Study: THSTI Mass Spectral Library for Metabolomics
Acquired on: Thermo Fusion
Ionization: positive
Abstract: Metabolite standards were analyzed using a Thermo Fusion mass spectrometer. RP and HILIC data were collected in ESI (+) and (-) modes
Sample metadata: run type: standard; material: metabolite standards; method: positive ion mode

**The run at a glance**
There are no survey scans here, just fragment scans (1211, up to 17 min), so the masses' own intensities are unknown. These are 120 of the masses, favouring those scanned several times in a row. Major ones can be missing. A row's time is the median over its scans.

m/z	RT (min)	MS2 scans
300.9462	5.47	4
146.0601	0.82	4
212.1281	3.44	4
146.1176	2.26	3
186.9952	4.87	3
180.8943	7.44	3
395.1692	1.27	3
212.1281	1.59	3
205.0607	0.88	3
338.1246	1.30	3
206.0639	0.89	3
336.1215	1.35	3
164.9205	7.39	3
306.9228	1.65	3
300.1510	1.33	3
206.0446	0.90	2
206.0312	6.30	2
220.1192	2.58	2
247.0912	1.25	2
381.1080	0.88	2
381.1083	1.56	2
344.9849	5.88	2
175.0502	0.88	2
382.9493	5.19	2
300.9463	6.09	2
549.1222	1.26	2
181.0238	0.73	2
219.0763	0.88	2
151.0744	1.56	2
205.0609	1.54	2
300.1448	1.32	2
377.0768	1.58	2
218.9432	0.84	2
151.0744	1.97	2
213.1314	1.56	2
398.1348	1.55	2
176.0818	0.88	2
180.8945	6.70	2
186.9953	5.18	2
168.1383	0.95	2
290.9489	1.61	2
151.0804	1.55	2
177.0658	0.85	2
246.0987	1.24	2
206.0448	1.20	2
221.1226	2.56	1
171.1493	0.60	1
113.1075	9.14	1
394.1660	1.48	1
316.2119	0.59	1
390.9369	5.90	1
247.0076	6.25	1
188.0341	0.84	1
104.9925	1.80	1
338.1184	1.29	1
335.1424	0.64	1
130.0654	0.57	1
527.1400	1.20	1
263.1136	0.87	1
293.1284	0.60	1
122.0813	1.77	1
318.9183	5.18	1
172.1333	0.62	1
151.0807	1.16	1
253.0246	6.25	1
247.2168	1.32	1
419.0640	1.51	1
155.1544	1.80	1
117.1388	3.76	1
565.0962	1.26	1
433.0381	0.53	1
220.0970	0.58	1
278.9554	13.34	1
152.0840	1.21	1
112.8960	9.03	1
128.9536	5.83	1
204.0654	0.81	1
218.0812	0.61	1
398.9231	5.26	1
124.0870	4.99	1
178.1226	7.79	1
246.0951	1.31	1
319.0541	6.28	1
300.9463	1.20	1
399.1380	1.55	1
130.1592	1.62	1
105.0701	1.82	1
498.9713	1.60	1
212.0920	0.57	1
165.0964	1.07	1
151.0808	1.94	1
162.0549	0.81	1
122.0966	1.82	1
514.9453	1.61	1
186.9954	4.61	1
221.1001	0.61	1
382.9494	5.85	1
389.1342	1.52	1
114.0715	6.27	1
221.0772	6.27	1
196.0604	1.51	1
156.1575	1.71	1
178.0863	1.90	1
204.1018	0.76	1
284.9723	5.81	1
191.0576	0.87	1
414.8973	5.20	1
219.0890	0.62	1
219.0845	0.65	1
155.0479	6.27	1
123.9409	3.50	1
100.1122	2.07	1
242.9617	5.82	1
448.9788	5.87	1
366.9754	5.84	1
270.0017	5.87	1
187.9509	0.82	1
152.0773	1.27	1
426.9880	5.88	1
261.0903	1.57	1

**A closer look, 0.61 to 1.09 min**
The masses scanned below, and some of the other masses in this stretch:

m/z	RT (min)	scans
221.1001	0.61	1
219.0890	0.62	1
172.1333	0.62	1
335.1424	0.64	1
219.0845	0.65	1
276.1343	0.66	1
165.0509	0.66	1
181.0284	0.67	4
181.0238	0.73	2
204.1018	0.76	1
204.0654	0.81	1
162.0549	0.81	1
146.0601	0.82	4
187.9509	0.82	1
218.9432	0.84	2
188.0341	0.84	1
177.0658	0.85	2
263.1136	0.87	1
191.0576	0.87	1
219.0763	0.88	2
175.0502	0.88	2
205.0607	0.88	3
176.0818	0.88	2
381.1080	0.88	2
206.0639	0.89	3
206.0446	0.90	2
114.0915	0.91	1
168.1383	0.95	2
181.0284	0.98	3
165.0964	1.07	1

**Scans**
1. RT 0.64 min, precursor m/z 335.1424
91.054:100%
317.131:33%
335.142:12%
Ion C17H23N2O3S+, likely [M+H]+ of C17H22N2O3S; structure open. Estimated probability 0.76.
Peak formulas, by exact mass:
- m/z 335.142 C17H23N2O3S+ precursor
- m/z 317.131 C17H21N2O2S+ (H2O lost)
- m/z 91.054 C7H7+
Possible structures for C17H22N2O3S [M+H]+ (probability):
- O=C(O)CCCCC1SCC2C1NC(=O)N2Cc1ccccc1, p=26%
- O=C(O)CCCCC1SCC2NC(=O)N(Cc3ccccc3)C21, p=7%
- something else, p=67%

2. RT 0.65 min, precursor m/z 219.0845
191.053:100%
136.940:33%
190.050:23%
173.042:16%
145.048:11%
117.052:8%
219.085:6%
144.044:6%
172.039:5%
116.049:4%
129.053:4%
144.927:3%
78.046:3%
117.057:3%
The ion is C12H12NO3+. What was isolated is the M+1 isotope of that ion.

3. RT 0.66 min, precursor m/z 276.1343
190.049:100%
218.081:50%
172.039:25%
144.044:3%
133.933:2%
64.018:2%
Ion formula probably C14H18N3O3+. Another ion of the same compound would help confirm this. Estimated probability 0.74.
Peak formulas, by exact mass:
- m/z 218.081 C12H12NO3+ (C2H6N2 lost)
- m/z 190.049 C10H8NO3+ (C4H10N2 lost)
- m/z 172.039 C10H6NO2+

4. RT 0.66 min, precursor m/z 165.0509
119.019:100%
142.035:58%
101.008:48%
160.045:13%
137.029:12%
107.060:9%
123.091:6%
Probably not a sample metabolite as such: magnesium adduct ion, MgC6H9N2O2+. Estimated probability 0.76.

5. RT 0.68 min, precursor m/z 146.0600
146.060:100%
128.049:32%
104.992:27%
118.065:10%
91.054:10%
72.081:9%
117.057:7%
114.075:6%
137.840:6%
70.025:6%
The ion is C9H8NO+. Estimated probability 1.00.
Peak formulas, by exact mass:
- m/z 146.060 C9H8NO+ precursor
- m/z 128.049 C9H6N+ (H2O lost)
- m/z 118.065 C8H8N+ (CO lost)
- m/z 117.057 C8H7N+•
- m/z 91.054 C7H7+ (C2HNO lost)

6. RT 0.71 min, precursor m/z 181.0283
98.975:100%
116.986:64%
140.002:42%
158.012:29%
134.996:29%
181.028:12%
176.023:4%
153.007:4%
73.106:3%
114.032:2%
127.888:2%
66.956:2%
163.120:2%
Probably not a sample metabolite as such: calcium adduct ion, CaC6H9N2O2+. Estimated probability 0.89.

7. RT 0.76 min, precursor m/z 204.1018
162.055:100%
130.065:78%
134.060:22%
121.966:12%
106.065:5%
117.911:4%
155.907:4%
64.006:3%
[M+H]+ of C12H13NO2; probably Ethyl 3-indoleacetate, CCOC(=O)Cc1c[nH]c2ccccc12 or a near isomer. Estimated probability 0.86. Class: Indoles and derivatives.
Peak formulas, by exact mass:
- m/z 162.055 C9H8NO2+ (C3H6 lost)
- m/z 134.060 C8H8NO+ (C4H6O lost)
- m/z 130.065 C9H8N+ (C3H6O2 lost)
- m/z 106.065 C7H8N+ (C5H6O2 lost)
Possible structures for C12H13NO2 [M+H]+ (probability):
- Ethyl 3-indoleacetate, CCOC(=O)Cc1c[nH]c2ccccc12, p=15%
- Indole-3-butyric acid, O=C(O)CCCc1c[nH]c2ccccc12, p=3%
- something else, p=82%

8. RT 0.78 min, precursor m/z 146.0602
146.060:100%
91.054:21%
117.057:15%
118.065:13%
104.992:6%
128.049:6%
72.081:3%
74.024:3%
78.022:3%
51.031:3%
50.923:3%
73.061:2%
The ion is C9H8NO+. Estimated probability 1.00.
Peak formulas, by exact mass:
- m/z 146.060 C9H8NO+ precursor
- m/z 128.049 C9H6N+ (H2O lost)
- m/z 118.065 C8H8N+ (CO lost)
- m/z 117.057 C8H7N+•
- m/z 91.054 C7H7+ (C2HNO lost)

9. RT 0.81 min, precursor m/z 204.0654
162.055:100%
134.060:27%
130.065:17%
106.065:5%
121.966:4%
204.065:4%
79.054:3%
The ion is C11H10NO3+. Estimated probability 1.00.
Peak formulas, by exact mass:
- m/z 204.065 C11H10NO3+ precursor
- m/z 162.055 C9H8NO2+ (C2H2O lost)
- m/z 134.060 C8H8NO+ (C3H2O2 lost)
- m/z 130.065 C9H8N+ (C2H2O3 lost)
- m/z 106.065 C7H8N+ (C4H2O3 lost)

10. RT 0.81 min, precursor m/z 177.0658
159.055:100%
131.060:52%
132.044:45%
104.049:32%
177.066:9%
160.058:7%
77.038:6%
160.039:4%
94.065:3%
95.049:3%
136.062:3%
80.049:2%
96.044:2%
Ion C9H9N2O2+, likely [M+H]+ of C9H8N2O2; structure open. Estimated probability 0.91.
Peak formulas, by exact mass:
- m/z 177.066 C9H9N2O2+ precursor
- m/z 160.039 C9H6NO2+ (NH3 lost)
- m/z 159.055 C9H7N2O+ (H2O lost)
- m/z 132.044 C8H6NO+ (CH3NO lost)
- m/z 131.060 C8H7N2+ (CH2O2 lost)
- m/z 104.049 C7H6N+ (C2H3NO2 lost)
- m/z 77.038 C6H5+

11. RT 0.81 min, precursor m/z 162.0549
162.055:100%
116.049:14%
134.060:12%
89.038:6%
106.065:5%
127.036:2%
The ion is C9H8NO2+. Estimated probability 1.00.
Peak formulas, by exact mass:
- m/z 162.055 C9H8NO2+ precursor
- m/z 134.060 C8H8NO+ (CO lost)
- m/z 116.049 C8H6N+ (CH2O2 lost)
- m/z 106.065 C7H8N+ (C2O2 lost)
- m/z 89.038 C7H5+ (C2H3NO2 lost)

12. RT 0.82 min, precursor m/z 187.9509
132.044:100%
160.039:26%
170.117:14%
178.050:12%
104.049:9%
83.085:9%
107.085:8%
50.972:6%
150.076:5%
Unknown.

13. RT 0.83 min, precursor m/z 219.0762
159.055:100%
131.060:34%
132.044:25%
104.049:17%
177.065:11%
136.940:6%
Ion C11H11N2O3+, likely [M+H]+ of C11H10N2O3; structure open. Estimated probability 0.91.
Peak formulas, by exact mass:
- m/z 177.065 C9H9N2O2+ (C2H2O lost)
- m/z 159.055 C9H7N2O+ (C2H4O2 lost)
- m/z 132.044 C8H6NO+ (C3H5NO2 lost)
- m/z 131.060 C8H7N2+ (C3H4O3 lost)
- m/z 104.049 C7H6N+

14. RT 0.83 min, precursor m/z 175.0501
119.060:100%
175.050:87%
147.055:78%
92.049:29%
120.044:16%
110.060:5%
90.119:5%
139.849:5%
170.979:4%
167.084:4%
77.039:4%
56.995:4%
Ion C9H7N2O2+, likely [M+H]+ of C9H6N2O2; structure open. Estimated probability 0.83.
Peak formulas, by exact mass:
- m/z 175.050 C9H7N2O2+ precursor
- m/z 147.055 C8H7N2O+ (CO lost)
- m/z 120.044 C7H6NO+ (C2HNO lost)
- m/z 119.060 C7H7N2+ (C2O2 lost)
- m/z 92.049 C6H6N+ (C3HNO2 lost)
Possible structures for C9H6N2O2 [M+H]+ (probability):
- Toluene diisocyanate, Cc1ccc(N=C=O)cc1N=C=O, p=27%
- 5-[(E)-(5-oxopyrrol-2-ylidene)methyl]pyrrol-2-one, O=C1C=CC(C=C2C=CC(=O)N2)=N1, p=4%
- 6-methylquinoxaline-5,8-dione, CC1=CC(=O)c2nccnc2C1=O, p=3%
- something else, p=66%

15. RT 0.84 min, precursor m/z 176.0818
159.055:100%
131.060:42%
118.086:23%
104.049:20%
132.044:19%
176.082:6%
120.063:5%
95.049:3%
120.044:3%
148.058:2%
Ion C9H10N3O+, likely [M+H]+ of C9H9N3O; structure open. Estimated probability 0.73.
Peak formulas, by exact mass:
- m/z 176.082 C9H10N3O+ precursor
- m/z 159.055 C9H7N2O+ (NH3 lost)
- m/z 132.044 C8H6NO+ (CH4N2 lost)
- m/z 131.060 C8H7N2+ (CH3NO lost)
- m/z 104.049 C7H6N+ (C2H4N2O lost)

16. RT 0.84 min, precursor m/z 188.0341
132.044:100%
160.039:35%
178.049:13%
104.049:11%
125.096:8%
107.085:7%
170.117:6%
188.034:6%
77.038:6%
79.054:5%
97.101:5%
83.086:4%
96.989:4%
Probably not a sample metabolite as such: calcium adduct ion, CaC4H10N3O3+. Estimated probability 0.70.

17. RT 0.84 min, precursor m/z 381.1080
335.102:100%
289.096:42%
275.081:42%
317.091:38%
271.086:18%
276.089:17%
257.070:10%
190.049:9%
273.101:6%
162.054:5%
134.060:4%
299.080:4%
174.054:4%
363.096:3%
Ion C20H17N2O6+, likely [M+H]+ of C20H16N2O6; structure open. Estimated probability 0.89.
Peak formulas, by exact mass:
- m/z 335.102 C19H15N2O4+ (CH2O2 lost)
- m/z 317.091 C19H13N2O3+ (CH2O2 + H2O lost)
- m/z 289.096 C18H13N2O2+ (C2H4O4 lost)
- m/z 276.089 C17H12N2O2+•
- m/z 275.081 C17H11N2O2+
- m/z 273.101 C18H13N2O+
- m/z 271.086 C18H11N2O+
- m/z 257.070 C17H9N2O+
- m/z 190.049 C10H8NO3+
- m/z 162.054 C9H8NO2+
- m/z 134.060 C8H8NO+

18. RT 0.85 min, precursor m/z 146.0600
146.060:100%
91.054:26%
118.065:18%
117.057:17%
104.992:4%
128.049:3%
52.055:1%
The ion is C9H8NO+. Estimated probability 1.00.
Peak formulas, by exact mass:
- m/z 146.060 C9H8NO+ precursor
- m/z 128.049 C9H6N+ (H2O lost)
- m/z 118.065 C8H8N+ (CO lost)
- m/z 117.057 C8H7N+•
- m/z 91.054 C7H7+ (C2HNO lost)

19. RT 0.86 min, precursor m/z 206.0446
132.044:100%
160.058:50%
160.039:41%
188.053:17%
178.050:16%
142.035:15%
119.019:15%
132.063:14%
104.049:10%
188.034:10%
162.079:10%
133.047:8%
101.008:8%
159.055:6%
Ion C10H8NO4+, likely [M+H]+ of C10H7NO4; structure open. Estimated probability 0.99.
Peak formulas, by exact mass:
- m/z 188.034 C10H6NO3+ (H2O lost)
- m/z 178.050 C9H8NO3+ (CO lost)
- m/z 160.039 C9H6NO2+ (CH2O2 lost)
- m/z 132.044 C8H6NO+ (C2H2O3 lost)
- m/z 104.049 C7H6N+

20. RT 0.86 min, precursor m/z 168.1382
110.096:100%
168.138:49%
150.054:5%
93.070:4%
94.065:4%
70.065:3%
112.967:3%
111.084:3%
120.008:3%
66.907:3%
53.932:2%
The ion is C10H18NO+. Estimated probability 0.99.
Peak formulas, by exact mass:
- m/z 168.138 C10H18NO+ precursor
- m/z 110.096 C7H12N+ (C3H6O lost)
- m/z 93.070 C7H9+ (C3H9NO lost)

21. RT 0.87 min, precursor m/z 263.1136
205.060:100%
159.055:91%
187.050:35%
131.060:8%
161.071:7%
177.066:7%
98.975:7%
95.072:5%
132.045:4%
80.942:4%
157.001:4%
Tentative formulas, best first: C12H15N4O3+, score 0.75. The first would be C12H14N4O3 as [M+H]+. If C12H15N4O3+: fragment formulas: 205.060 C10H9N2O3+, 187.050 C10H7N2O2+, 177.066 C9H9N2O2+, 161.071 C9H9N2O+, 159.055 C9H7N2O+, 132.045 C8H6NO+, 131.060 C8H7N2+.

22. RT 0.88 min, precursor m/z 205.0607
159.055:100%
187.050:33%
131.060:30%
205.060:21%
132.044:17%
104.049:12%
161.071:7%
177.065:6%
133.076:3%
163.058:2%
Ion formula probably C10H9N2O3+. This spectrum alone may not be enough to confirm it. Estimated probability 0.82.
Peak formulas, by exact mass:
- m/z 205.060 C10H9N2O3+ precursor
- m/z 187.050 C10H7N2O2+ (H2O lost)
- m/z 177.065 C9H9N2O2+ (CO lost)
- m/z 161.071 C9H9N2O+ (CO2 lost)
- m/z 159.055 C9H7N2O+ (CH2O2 lost)
- m/z 132.044 C8H6NO+ (C2H3NO2 lost)
- m/z 131.060 C8H7N2+ (C2H2O3 lost)
- m/z 104.049 C7H6N+

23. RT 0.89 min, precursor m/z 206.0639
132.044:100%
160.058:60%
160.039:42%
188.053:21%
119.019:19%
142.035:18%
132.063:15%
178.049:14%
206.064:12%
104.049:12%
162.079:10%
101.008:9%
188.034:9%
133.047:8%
Neutral losses: H2O to 188.053, CH2O2 to 160.058, C2H2O3 to 132.063. By mass alone: 104.049 C7H6N+.

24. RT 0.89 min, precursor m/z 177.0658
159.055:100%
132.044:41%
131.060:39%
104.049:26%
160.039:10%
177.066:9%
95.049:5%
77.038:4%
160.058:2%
Ion C9H9N2O2+, likely [M+H]+ of C9H8N2O2; structure open. Estimated probability 0.91.
Peak formulas, by exact mass:
- m/z 177.066 C9H9N2O2+ precursor
- m/z 160.039 C9H6NO2+ (NH3 lost)
- m/z 159.055 C9H7N2O+ (H2O lost)
- m/z 132.044 C8H6NO+ (CH3NO lost)
- m/z 131.060 C8H7N2+ (CH2O2 lost)
- m/z 104.049 C7H6N+ (C2H3NO2 lost)
- m/z 95.049 C6H7O+ (C3H2N2O lost)

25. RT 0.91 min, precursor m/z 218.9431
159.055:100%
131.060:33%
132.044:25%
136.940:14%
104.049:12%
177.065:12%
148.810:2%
Not annotated.

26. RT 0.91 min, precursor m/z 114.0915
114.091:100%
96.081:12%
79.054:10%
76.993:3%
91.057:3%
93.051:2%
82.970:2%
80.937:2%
The ion is C6H12NO+. Estimated probability 1.00.
Peak formulas, by exact mass:
- m/z 114.091 C6H12NO+ precursor
- m/z 96.081 C6H10N+ (H2O lost)
- m/z 79.054 C6H7+ (H2O + NH3 lost)

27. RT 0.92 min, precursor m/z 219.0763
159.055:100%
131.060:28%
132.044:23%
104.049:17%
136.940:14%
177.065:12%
Ion C11H11N2O3+, likely [M+H]+ of C11H10N2O3; structure open. Estimated probability 0.91.
Peak formulas, by exact mass:
- m/z 177.065 C9H9N2O2+ (C2H2O lost)
- m/z 159.055 C9H7N2O+ (C2H4O2 lost)
- m/z 132.044 C8H6NO+ (C3H5NO2 lost)
- m/z 131.060 C8H7N2+ (C3H4O3 lost)
- m/z 104.049 C7H6N+

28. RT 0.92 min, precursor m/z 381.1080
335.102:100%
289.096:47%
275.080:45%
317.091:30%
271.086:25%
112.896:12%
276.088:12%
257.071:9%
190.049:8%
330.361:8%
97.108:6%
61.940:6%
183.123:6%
Ion C20H17N2O6+, likely [M+H]+ of C20H16N2O6; structure open. Estimated probability 0.89.
Peak formulas, by exact mass:
- m/z 335.102 C19H15N2O4+ (CH2O2 lost)
- m/z 317.091 C19H13N2O3+ (CH2O2 + H2O lost)
- m/z 289.096 C18H13N2O2+ (C2H4O4 lost)
- m/z 276.088 C17H12N2O2+•
- m/z 275.080 C17H11N2O2+
- m/z 271.086 C18H11N2O+
- m/z 257.071 C17H9N2O+
- m/z 190.049 C10H8NO3+

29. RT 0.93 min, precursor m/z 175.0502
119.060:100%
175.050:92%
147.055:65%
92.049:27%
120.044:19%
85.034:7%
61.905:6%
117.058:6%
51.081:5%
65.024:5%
Ion C9H7N2O2+, likely [M+H]+ of C9H6N2O2; structure open. Estimated probability 0.83.
Peak formulas, by exact mass:
- m/z 175.050 C9H7N2O2+ precursor
- m/z 147.055 C8H7N2O+ (CO lost)
- m/z 120.044 C7H6NO+ (C2HNO lost)
- m/z 119.060 C7H7N2+ (C2O2 lost)
- m/z 92.049 C6H6N+ (C3HNO2 lost)
Possible structures for C9H6N2O2 [M+H]+ (probability):
- Toluene diisocyanate, Cc1ccc(N=C=O)cc1N=C=O, p=27%
- 5-[(E)-(5-oxopyrrol-2-ylidene)methyl]pyrrol-2-one, O=C1C=CC(C=C2C=CC(=O)N2)=N1, p=4%
- 6-methylquinoxaline-5,8-dione, CC1=CC(=O)c2nccnc2C1=O, p=3%
- something else, p=66%

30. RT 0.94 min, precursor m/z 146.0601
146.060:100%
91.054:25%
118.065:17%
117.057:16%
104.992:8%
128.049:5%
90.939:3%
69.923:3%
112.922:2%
The ion is C9H8NO+. Estimated probability 1.00.
Peak formulas, by exact mass:
- m/z 146.060 C9H8NO+ precursor
- m/z 128.049 C9H6N+ (H2O lost)
- m/z 118.065 C8H8N+ (CO lost)
- m/z 117.057 C8H7N+•
- m/z 91.054 C7H7+ (C2HNO lost)

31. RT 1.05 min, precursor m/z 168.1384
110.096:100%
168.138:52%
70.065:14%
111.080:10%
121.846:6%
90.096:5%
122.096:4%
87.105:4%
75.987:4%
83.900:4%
The ion is C10H18NO+. May be an in-source fragment. Estimated probability 0.99.
Peak formulas, by exact mass:
- m/z 168.138 C10H18NO+ precursor
- m/z 122.096 C8H12N+ (C2H6O lost)
- m/z 111.080 C7H11O+ (C3H7N lost)
- m/z 110.096 C7H12N+ (C3H6O lost)
- m/z 70.065 C4H8N+ (C6H10O lost)

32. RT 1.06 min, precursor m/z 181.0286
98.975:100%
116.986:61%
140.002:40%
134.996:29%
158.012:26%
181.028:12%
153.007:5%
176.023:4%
Probably not a sample metabolite as such: calcium adduct ion, CaC6H9N2O2+. Estimated probability 0.89.

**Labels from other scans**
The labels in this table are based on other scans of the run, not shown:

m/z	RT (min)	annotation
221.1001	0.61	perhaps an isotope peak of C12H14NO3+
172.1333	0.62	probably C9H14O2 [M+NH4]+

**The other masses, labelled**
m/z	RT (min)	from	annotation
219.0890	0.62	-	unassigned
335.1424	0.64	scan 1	probably C17H22N2O3S [M+H]+
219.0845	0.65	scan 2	perhaps an isotope peak of C12H12NO3+
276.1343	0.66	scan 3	tentatively C14H18N3O3+
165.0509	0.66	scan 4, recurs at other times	probably a magnesium adduct ion (perhaps background, or a peak's tail)
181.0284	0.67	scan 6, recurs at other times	probably a calcium adduct ion (perhaps background, or a peak's tail)
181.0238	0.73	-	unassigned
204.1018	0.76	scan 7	likely Ethyl 3-indoleacetate or an isomer, C12H13NO2 [M+H]+
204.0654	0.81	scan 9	C11H10NO3+
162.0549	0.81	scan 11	C9H8NO2+
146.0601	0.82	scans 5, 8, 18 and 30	C9H8NO+
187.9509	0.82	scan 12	unassigned
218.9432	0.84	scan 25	unassigned
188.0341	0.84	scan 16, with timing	probably [M+H-H2O]+ of the molecule that gives 206.0446 (C10H7NO4)
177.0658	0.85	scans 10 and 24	probably C9H8N2O2 [M+H]+
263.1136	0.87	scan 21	unassigned
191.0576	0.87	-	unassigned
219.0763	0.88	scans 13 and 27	probably C11H10N2O3 [M+H]+
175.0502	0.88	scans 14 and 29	probably C9H6N2O2 [M+H]+
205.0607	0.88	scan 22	tentatively C10H9N2O3+
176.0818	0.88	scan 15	probably C9H9N3O [M+H]+
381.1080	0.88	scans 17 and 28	probably C20H16N2O6 [M+H]+
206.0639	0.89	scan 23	unassigned
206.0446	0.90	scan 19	probably C10H7NO4 [M+H]+
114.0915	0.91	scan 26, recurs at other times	C6H12NO+ (perhaps background, or a peak's tail)
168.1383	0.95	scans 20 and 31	C10H18NO+
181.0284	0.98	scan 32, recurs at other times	probably a calcium adduct ion (perhaps background, or a peak's tail)
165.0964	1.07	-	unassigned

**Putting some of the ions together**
- At 0.90 min, 2 masses probably come from one molecule, C10H7NO4: 206.0446 [M+H]+ and 188.0341 [M+H-H2O]+.